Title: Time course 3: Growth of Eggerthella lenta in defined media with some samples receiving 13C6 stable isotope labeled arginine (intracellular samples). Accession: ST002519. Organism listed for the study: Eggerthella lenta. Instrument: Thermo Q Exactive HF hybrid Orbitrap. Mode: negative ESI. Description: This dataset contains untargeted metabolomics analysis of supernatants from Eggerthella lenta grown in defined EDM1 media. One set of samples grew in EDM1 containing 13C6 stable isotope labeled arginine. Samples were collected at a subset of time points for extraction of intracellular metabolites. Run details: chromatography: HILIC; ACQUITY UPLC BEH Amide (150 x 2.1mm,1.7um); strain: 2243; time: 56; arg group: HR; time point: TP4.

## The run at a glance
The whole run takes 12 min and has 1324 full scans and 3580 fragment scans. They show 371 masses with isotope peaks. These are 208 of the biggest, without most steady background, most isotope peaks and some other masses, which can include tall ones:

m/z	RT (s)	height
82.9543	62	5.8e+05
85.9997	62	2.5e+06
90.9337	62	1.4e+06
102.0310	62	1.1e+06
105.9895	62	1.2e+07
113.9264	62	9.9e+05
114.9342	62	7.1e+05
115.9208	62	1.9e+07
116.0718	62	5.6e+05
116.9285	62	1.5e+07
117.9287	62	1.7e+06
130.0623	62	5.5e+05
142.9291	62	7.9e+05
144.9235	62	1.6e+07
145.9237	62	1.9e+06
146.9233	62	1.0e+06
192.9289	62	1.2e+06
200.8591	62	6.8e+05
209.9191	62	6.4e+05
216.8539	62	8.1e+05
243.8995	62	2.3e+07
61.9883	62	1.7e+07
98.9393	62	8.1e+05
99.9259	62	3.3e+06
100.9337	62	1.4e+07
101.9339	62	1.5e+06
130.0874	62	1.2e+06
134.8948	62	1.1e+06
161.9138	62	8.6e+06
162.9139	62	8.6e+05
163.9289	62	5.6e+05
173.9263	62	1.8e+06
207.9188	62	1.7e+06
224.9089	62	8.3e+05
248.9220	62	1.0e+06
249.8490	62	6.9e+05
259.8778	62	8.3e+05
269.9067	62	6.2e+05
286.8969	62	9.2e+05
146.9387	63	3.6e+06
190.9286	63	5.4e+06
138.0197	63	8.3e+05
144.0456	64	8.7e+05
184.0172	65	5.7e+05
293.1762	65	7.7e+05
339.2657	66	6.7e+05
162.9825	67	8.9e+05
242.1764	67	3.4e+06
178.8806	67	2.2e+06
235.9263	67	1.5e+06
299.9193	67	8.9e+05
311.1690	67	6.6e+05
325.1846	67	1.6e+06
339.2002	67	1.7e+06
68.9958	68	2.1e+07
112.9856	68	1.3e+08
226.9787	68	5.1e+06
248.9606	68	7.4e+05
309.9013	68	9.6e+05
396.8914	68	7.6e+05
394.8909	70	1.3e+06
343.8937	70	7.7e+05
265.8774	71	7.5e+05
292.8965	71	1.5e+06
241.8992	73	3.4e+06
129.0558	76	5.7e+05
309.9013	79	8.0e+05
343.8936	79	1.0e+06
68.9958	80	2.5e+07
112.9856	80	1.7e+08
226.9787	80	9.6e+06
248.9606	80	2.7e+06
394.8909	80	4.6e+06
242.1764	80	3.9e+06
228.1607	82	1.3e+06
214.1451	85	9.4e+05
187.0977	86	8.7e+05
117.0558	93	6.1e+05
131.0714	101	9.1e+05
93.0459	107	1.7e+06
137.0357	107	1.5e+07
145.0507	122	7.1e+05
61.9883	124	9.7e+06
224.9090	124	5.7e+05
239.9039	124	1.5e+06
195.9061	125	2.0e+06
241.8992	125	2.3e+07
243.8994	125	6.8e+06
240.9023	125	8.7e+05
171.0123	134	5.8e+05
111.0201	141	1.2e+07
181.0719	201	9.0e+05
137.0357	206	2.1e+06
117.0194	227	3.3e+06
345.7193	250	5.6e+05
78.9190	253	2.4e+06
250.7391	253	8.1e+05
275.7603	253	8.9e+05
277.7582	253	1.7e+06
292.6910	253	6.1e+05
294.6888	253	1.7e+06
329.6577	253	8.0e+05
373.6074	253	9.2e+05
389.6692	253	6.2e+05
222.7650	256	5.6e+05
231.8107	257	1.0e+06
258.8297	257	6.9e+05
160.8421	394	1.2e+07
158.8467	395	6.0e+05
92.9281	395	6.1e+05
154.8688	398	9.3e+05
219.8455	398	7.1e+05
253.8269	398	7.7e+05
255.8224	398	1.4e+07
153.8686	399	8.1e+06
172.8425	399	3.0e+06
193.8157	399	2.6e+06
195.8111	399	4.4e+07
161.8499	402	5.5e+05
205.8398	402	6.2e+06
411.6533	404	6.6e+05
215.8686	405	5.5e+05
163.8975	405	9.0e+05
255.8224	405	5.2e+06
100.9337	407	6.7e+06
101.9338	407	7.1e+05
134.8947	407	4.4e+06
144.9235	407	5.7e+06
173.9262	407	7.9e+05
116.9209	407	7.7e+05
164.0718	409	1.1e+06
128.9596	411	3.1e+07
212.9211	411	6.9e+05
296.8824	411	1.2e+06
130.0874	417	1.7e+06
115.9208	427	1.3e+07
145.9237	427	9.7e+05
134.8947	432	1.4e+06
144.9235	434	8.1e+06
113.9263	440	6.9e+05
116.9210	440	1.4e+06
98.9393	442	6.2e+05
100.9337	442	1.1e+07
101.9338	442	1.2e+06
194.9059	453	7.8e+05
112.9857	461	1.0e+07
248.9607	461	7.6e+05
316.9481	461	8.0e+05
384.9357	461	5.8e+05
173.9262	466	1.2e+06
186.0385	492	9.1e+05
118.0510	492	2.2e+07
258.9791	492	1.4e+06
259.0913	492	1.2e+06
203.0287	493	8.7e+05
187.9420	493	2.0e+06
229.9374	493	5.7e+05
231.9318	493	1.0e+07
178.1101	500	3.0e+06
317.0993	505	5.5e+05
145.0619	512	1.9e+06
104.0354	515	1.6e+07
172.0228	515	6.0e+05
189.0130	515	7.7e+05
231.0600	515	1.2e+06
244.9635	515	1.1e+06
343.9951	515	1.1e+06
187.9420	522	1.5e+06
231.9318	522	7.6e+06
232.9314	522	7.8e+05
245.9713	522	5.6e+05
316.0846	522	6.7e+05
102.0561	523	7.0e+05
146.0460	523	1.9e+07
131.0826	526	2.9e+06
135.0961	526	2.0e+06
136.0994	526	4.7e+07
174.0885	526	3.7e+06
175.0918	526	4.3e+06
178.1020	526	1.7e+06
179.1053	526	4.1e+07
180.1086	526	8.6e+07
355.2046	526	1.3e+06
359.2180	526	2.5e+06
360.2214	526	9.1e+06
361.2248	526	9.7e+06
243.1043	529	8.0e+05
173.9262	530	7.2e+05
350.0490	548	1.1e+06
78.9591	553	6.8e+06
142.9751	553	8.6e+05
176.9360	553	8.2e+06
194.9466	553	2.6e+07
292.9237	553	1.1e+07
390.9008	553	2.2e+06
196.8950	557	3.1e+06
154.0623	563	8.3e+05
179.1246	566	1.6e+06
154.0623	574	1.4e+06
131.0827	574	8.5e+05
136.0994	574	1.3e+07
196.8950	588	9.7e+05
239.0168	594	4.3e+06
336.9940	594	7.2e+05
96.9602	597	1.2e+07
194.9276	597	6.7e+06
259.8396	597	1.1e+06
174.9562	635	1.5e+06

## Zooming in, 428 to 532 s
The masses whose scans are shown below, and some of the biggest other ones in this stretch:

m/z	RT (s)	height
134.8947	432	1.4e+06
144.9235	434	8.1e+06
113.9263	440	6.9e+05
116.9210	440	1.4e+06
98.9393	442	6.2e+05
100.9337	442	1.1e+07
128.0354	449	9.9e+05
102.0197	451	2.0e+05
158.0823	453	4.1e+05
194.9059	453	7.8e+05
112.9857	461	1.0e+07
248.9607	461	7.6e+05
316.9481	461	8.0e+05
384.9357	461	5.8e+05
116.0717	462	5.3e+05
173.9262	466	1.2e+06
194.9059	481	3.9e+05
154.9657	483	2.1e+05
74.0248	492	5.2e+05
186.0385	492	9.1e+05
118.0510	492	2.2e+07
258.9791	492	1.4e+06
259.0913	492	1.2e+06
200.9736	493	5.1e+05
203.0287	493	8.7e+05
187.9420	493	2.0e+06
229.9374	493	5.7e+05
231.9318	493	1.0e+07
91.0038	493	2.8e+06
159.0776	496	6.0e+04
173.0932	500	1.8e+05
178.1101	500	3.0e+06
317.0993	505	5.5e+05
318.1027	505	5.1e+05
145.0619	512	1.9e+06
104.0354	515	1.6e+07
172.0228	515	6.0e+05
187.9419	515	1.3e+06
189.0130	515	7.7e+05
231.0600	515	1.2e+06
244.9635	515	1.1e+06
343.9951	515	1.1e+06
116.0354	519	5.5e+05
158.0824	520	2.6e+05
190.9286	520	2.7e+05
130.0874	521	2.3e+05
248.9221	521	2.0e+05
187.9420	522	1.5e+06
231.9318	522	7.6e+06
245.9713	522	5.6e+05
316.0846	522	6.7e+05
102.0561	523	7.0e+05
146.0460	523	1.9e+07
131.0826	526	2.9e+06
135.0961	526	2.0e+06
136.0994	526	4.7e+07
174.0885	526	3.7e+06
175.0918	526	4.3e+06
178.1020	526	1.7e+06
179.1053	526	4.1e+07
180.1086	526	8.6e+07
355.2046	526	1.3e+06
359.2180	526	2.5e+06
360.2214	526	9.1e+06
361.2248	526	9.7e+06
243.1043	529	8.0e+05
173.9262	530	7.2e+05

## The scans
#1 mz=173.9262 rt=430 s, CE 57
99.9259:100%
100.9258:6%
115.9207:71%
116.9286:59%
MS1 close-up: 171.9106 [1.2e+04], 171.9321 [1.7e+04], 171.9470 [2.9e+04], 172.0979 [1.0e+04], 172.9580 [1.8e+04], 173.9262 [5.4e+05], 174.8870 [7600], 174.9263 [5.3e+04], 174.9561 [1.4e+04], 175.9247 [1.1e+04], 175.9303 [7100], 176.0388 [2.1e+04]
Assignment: Likely metal adduct ion.

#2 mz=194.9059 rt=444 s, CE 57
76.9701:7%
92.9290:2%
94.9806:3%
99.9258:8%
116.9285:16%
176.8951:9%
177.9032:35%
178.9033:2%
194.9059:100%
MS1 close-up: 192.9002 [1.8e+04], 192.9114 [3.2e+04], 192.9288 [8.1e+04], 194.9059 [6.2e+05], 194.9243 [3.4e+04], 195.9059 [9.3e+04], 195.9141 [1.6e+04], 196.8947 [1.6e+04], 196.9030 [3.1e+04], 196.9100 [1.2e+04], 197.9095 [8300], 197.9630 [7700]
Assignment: Likely inorganic or metal-containing ion.

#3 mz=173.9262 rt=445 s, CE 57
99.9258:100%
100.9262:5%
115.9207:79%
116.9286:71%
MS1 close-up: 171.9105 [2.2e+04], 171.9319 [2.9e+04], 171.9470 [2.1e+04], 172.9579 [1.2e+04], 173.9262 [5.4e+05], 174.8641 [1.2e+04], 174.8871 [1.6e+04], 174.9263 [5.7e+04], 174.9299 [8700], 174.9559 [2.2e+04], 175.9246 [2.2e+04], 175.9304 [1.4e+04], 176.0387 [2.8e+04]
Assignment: Likely metal adduct ion.

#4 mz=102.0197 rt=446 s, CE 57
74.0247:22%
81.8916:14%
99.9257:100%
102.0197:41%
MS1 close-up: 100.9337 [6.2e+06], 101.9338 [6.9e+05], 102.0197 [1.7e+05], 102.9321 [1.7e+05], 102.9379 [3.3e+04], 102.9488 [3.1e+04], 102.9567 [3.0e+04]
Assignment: Likely formula C3H5NO3 ([M-H]-, ion C3H4NO3-). The spectrum may be mixed.

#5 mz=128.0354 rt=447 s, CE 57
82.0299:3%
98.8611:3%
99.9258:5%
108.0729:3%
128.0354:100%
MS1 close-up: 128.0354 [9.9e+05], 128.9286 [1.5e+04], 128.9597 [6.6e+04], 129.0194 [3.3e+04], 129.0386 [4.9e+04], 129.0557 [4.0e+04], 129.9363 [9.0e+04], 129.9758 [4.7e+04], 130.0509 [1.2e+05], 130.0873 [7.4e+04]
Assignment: Composition C5H6NO3-; not identified further.

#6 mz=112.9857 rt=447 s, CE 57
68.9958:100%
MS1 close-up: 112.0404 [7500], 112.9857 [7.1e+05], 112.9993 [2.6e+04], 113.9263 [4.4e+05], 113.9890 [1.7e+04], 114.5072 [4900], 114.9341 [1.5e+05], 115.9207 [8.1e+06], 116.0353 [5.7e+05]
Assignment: Tentatively Trifluoroacetic acid, O=C(O)C(F)(F)F (C2HF3O2, [M-H]-). Class: Carboxylic acids and derivatives.
Chance of each structure for C2HF3O2 [M-H]-:
0.60 Trifluoroacetic acid, O=C(O)C(F)(F)F
0.06 2,2-difluoro-2-hydroxyacetyl fluoride, O=C(F)C(O)(F)F
0.04 3,3,4-trifluorodioxetane, FC1OOC1(F)F
0.30 none of these
Peak assignments:
68.9958 CF3- (loss of CO2)

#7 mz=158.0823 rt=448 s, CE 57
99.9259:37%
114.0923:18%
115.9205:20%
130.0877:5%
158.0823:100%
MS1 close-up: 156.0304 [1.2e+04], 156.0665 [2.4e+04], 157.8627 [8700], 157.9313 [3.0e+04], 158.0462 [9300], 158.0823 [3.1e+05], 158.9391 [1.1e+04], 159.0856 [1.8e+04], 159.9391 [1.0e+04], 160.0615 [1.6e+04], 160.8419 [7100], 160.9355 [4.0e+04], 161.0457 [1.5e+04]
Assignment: Likely inorganic or metal-containing ion.

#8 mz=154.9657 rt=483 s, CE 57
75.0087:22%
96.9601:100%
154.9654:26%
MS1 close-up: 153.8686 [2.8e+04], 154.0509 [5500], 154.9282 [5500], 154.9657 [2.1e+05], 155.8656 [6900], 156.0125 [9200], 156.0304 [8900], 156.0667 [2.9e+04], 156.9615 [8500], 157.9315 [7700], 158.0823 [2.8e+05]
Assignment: [M-H]- of C2H4O6S, probably 2-(sulfooxy)acetic acid, O=C(O)COS(=O)(=O)O. Class: Organic sulfuric acids and derivatives.
Chance of each structure for C2H4O6S [M-H]-:
0.79 2-(sulfooxy)acetic acid, O=C(O)COS(=O)(=O)O
0.21 none of these
Peak assignments:
75.0087 C2H3O3- (loss of SO3)
96.9601 HO4S- hydrogen sulfate
154.9654 precursor

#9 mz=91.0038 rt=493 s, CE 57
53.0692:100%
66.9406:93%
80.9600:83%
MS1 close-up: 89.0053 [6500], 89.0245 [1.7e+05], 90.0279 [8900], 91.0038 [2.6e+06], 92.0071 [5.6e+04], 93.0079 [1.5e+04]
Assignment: Best ion formula, uncertain: C2H3O4-. Some main peaks are unassigned, so the spectrum may be mixed.

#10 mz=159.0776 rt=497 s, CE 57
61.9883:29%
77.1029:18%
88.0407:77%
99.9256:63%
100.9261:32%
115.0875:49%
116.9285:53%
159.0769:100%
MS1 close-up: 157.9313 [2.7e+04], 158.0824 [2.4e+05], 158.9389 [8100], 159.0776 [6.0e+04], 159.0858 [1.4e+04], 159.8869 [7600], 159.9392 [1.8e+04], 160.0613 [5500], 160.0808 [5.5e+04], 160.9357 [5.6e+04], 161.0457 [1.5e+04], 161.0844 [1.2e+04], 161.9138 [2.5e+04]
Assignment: Neutral losses: CO2 to 115.0875.

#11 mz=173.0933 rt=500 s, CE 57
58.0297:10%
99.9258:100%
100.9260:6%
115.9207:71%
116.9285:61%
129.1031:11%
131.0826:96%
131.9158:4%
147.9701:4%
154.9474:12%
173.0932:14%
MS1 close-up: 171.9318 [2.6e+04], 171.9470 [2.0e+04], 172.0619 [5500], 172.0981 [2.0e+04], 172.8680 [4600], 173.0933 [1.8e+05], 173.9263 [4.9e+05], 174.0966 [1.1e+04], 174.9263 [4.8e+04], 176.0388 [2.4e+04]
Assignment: Composition C7H13N2O3-; not identified further. Some main peaks are unassigned, so the spectrum may be mixed.

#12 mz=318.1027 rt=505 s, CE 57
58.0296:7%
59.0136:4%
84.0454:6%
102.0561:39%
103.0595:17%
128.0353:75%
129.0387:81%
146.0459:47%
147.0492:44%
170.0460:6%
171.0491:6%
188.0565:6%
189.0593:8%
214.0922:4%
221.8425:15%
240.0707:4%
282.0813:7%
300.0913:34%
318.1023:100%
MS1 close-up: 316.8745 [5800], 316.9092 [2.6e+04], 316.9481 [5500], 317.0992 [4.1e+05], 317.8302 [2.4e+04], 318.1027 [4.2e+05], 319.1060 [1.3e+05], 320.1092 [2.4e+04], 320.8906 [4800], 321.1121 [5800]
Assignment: Composition C12H17N2O8-; not identified further. The selected precursor is its M+1 isotope peak.

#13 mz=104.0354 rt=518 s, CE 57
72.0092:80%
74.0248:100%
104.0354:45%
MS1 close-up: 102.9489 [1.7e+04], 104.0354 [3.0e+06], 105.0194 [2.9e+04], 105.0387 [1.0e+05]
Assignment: Best structure, with high confidence: SERINE, NC(CO)C(=O)O (C3H7NO3, [M-H]-). Class: Carboxylic acids and derivatives.
Chance of each structure for C3H7NO3 [M-H]-:
0.92 SERINE, NC(CO)C(=O)O
0.08 none of these
Peak assignments:
72.0092 C2H2NO2- (loss of CH4O)
74.0248 C2H4NO2- glycinate
104.0354 precursor

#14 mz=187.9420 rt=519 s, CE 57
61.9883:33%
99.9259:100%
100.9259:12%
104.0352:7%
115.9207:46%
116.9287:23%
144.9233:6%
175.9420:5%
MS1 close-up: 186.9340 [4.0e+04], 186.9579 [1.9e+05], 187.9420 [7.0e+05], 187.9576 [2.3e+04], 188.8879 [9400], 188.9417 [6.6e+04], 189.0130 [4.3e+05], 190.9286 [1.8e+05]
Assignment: Likely inorganic or metal-containing ion.

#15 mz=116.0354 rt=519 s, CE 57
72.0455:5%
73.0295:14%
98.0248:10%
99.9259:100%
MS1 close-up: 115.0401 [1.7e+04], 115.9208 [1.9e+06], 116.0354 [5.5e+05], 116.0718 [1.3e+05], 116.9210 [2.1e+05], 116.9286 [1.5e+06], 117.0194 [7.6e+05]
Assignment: Composition C4H6NO3-; not identified further. Some main peaks are unassigned, so the spectrum may be mixed. The spectrum may be mixed.

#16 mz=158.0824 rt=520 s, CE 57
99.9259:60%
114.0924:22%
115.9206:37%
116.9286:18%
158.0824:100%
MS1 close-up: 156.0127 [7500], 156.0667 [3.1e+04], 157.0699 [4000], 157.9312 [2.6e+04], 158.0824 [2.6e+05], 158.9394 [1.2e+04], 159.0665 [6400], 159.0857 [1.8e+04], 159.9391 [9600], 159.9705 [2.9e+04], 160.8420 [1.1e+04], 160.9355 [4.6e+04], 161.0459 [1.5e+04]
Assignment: Likely inorganic or metal-containing ion.

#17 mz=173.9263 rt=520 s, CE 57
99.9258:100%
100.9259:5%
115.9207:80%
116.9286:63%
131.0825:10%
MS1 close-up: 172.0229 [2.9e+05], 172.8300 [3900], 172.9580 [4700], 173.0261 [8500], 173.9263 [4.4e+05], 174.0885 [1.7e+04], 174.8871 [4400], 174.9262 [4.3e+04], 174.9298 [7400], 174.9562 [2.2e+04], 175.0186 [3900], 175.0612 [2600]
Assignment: Likely metal adduct ion.

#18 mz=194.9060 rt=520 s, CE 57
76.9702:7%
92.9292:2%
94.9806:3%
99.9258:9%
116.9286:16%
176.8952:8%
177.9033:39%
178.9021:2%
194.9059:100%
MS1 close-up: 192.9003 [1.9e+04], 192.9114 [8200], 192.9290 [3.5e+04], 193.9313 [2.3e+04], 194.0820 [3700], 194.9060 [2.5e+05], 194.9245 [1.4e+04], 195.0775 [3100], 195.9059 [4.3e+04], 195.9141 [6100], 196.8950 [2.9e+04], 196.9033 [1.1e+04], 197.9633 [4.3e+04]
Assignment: Likely inorganic or metal-containing ion.

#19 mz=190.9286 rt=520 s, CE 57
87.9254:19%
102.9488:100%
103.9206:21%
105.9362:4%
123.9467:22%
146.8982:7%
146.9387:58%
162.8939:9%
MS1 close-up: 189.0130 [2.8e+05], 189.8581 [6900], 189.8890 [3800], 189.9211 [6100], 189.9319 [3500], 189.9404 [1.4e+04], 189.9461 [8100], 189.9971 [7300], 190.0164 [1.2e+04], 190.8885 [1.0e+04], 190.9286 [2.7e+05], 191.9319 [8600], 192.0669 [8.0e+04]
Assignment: Likely inorganic or metal-containing ion.

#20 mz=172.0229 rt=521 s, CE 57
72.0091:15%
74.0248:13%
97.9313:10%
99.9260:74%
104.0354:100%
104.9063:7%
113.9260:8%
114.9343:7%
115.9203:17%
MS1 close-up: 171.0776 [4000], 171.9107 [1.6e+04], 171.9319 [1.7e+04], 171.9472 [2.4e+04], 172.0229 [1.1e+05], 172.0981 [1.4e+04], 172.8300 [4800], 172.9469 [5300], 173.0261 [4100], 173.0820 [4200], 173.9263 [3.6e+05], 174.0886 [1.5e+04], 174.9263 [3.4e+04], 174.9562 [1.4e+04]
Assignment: Elutes with scan 13, and the two masses fit one molecule, C3H7NO3, as [M-H]- there and [M-H+HCOONa]- here. The ion is then C4H7NNaO5-.
Peak assignments:
72.0091 C2H2NO2-
74.0248 C2H4NO2- (loss of C2H3NaO3)
104.0354 C3H6NO3- (loss of CHNaO2)

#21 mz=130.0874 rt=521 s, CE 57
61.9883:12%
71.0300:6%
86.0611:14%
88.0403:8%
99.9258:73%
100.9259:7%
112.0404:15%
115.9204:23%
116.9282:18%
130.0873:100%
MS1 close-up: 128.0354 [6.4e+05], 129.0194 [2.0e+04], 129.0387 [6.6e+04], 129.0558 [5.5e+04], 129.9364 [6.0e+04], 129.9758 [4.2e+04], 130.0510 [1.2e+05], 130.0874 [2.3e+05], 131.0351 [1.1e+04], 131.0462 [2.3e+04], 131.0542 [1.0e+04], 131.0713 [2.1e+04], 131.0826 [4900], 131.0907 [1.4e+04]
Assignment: Best ion formula, uncertain: C6H12NO2-. Some main peaks are unassigned, so the spectrum may be mixed.

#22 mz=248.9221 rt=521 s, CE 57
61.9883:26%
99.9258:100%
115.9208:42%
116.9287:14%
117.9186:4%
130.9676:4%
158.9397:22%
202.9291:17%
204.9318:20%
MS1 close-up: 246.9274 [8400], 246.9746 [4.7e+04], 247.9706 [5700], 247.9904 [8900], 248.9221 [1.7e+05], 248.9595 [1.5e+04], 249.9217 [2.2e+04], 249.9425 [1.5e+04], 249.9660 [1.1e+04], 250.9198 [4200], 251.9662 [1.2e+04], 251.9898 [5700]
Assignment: Likely inorganic or metal-containing ion.

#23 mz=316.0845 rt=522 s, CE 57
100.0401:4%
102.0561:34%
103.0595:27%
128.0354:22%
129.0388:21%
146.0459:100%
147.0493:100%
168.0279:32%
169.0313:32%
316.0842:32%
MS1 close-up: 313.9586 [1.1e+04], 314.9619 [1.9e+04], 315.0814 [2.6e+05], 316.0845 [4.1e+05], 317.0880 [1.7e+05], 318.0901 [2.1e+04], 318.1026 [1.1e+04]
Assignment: No annotation.

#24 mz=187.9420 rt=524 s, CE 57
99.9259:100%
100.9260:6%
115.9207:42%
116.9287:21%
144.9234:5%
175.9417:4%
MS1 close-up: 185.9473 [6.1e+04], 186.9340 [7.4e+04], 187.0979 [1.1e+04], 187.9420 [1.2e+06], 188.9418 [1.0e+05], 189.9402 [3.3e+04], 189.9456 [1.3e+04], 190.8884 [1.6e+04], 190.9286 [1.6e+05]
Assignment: Likely inorganic or metal-containing ion.

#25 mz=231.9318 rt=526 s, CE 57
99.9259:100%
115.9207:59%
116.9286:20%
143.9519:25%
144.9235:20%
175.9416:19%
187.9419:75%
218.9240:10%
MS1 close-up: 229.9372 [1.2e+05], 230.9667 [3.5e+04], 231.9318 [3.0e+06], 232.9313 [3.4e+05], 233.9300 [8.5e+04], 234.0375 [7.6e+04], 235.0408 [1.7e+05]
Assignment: Likely inorganic or metal-containing ion.

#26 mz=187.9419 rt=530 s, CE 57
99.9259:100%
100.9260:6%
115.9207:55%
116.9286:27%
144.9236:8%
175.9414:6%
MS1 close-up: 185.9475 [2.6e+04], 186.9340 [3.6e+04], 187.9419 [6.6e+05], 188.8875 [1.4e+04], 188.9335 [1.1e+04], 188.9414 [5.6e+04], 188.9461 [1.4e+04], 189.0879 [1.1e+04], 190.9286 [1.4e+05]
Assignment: Likely inorganic or metal-containing ion.

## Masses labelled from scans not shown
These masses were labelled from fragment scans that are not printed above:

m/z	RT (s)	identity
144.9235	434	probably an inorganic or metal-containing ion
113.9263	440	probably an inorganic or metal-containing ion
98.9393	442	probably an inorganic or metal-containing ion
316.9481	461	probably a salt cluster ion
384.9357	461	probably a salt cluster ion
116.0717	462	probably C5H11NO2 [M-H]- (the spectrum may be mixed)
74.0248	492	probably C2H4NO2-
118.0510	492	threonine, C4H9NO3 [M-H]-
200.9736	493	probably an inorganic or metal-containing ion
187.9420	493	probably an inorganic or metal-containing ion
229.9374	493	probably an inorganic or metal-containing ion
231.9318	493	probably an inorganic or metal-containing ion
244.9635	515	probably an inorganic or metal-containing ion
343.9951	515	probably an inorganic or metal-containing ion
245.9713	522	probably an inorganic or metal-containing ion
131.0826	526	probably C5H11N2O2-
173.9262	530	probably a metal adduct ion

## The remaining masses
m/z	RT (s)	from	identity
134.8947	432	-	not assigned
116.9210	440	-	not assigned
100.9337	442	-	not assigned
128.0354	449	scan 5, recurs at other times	probably C5H6NO3- (perhaps background, or a peak's tail)
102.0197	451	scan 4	probably C3H5NO3 [M-H]- (the spectrum may be mixed)
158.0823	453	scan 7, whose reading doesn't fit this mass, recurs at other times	not assigned (perhaps background, or a peak's tail)
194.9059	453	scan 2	probably an inorganic or metal-containing ion
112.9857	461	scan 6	tentatively Trifluoroacetic acid, C2HF3O2 [M-H]-, usually a lab contaminant
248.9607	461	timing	probably [2M+Na-2H]- of the molecule that gives 112.9857 (tentatively Trifluoroacetic acid), usually a lab contaminant
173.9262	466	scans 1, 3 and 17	probably a metal adduct ion
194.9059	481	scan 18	probably an inorganic or metal-containing ion
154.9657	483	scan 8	likely 2-(sulfooxy)acetic acid, C2H4O6S [M-H]-
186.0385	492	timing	probably [M-H+HCOONa]- of the molecule that gives 118.0510 (threonine)
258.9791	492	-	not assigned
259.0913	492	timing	probably [2M+Na-2H]- of the molecule that gives 118.0510 (threonine)
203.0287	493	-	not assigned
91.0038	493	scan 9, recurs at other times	tentatively C2H3O4- (the spectrum may be mixed) (perhaps background, or a peak's tail)
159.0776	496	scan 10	not assigned
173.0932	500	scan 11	probably C7H13N2O3- (the spectrum may be mixed)
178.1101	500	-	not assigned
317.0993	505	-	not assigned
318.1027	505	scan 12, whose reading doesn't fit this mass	not assigned
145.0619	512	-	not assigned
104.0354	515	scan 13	SERINE, C3H7NO3 [M-H]-
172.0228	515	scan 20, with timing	probably [M-H+HCOONa]- of the molecule that gives 104.0354 (SERINE)
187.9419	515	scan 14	probably an inorganic or metal-containing ion
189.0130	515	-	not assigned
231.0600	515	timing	probably [2M+Na-2H]- of the molecule that gives 104.0354 (SERINE)
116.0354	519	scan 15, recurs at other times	probably C4H6NO3- (the spectrum may be mixed) (perhaps background, or a peak's tail)
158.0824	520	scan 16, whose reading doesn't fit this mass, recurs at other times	not assigned (perhaps background, or a peak's tail)
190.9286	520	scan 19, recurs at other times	probably an inorganic or metal-containing ion (perhaps background, or a peak's tail)
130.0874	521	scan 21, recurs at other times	tentatively C6H12NO2- (the spectrum may be mixed) (perhaps background, or a peak's tail)
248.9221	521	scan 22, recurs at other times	probably an inorganic or metal-containing ion (perhaps background, or a peak's tail)
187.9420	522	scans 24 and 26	probably an inorganic or metal-containing ion
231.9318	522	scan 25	probably an inorganic or metal-containing ion
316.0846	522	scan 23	not assigned
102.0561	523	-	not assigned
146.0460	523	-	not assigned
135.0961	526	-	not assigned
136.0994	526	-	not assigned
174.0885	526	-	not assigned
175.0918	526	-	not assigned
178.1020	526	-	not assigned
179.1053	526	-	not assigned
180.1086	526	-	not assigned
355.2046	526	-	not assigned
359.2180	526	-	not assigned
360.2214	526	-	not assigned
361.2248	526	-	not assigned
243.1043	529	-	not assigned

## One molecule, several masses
- At 461 s, 2 masses probably come from one molecule, tentatively Trifluoroacetic acid (C2HF3O2), usually a lab contaminant: 112.9857 [M-H]- and 248.9607 [2M+Na-2H]-.
- At 492 s, 3 masses probably come from one molecule, threonine (C4H9NO3): 118.0510 [M-H]-, 186.0385 [M-H+HCOONa]- and 259.0913 [2M+Na-2H]-.
- At 515 s, 3 masses probably come from one molecule, SERINE (C3H7NO3): 104.0354 [M-H]-, 172.0228 [M-H+HCOONa]- and 231.0600 [2M+Na-2H]-.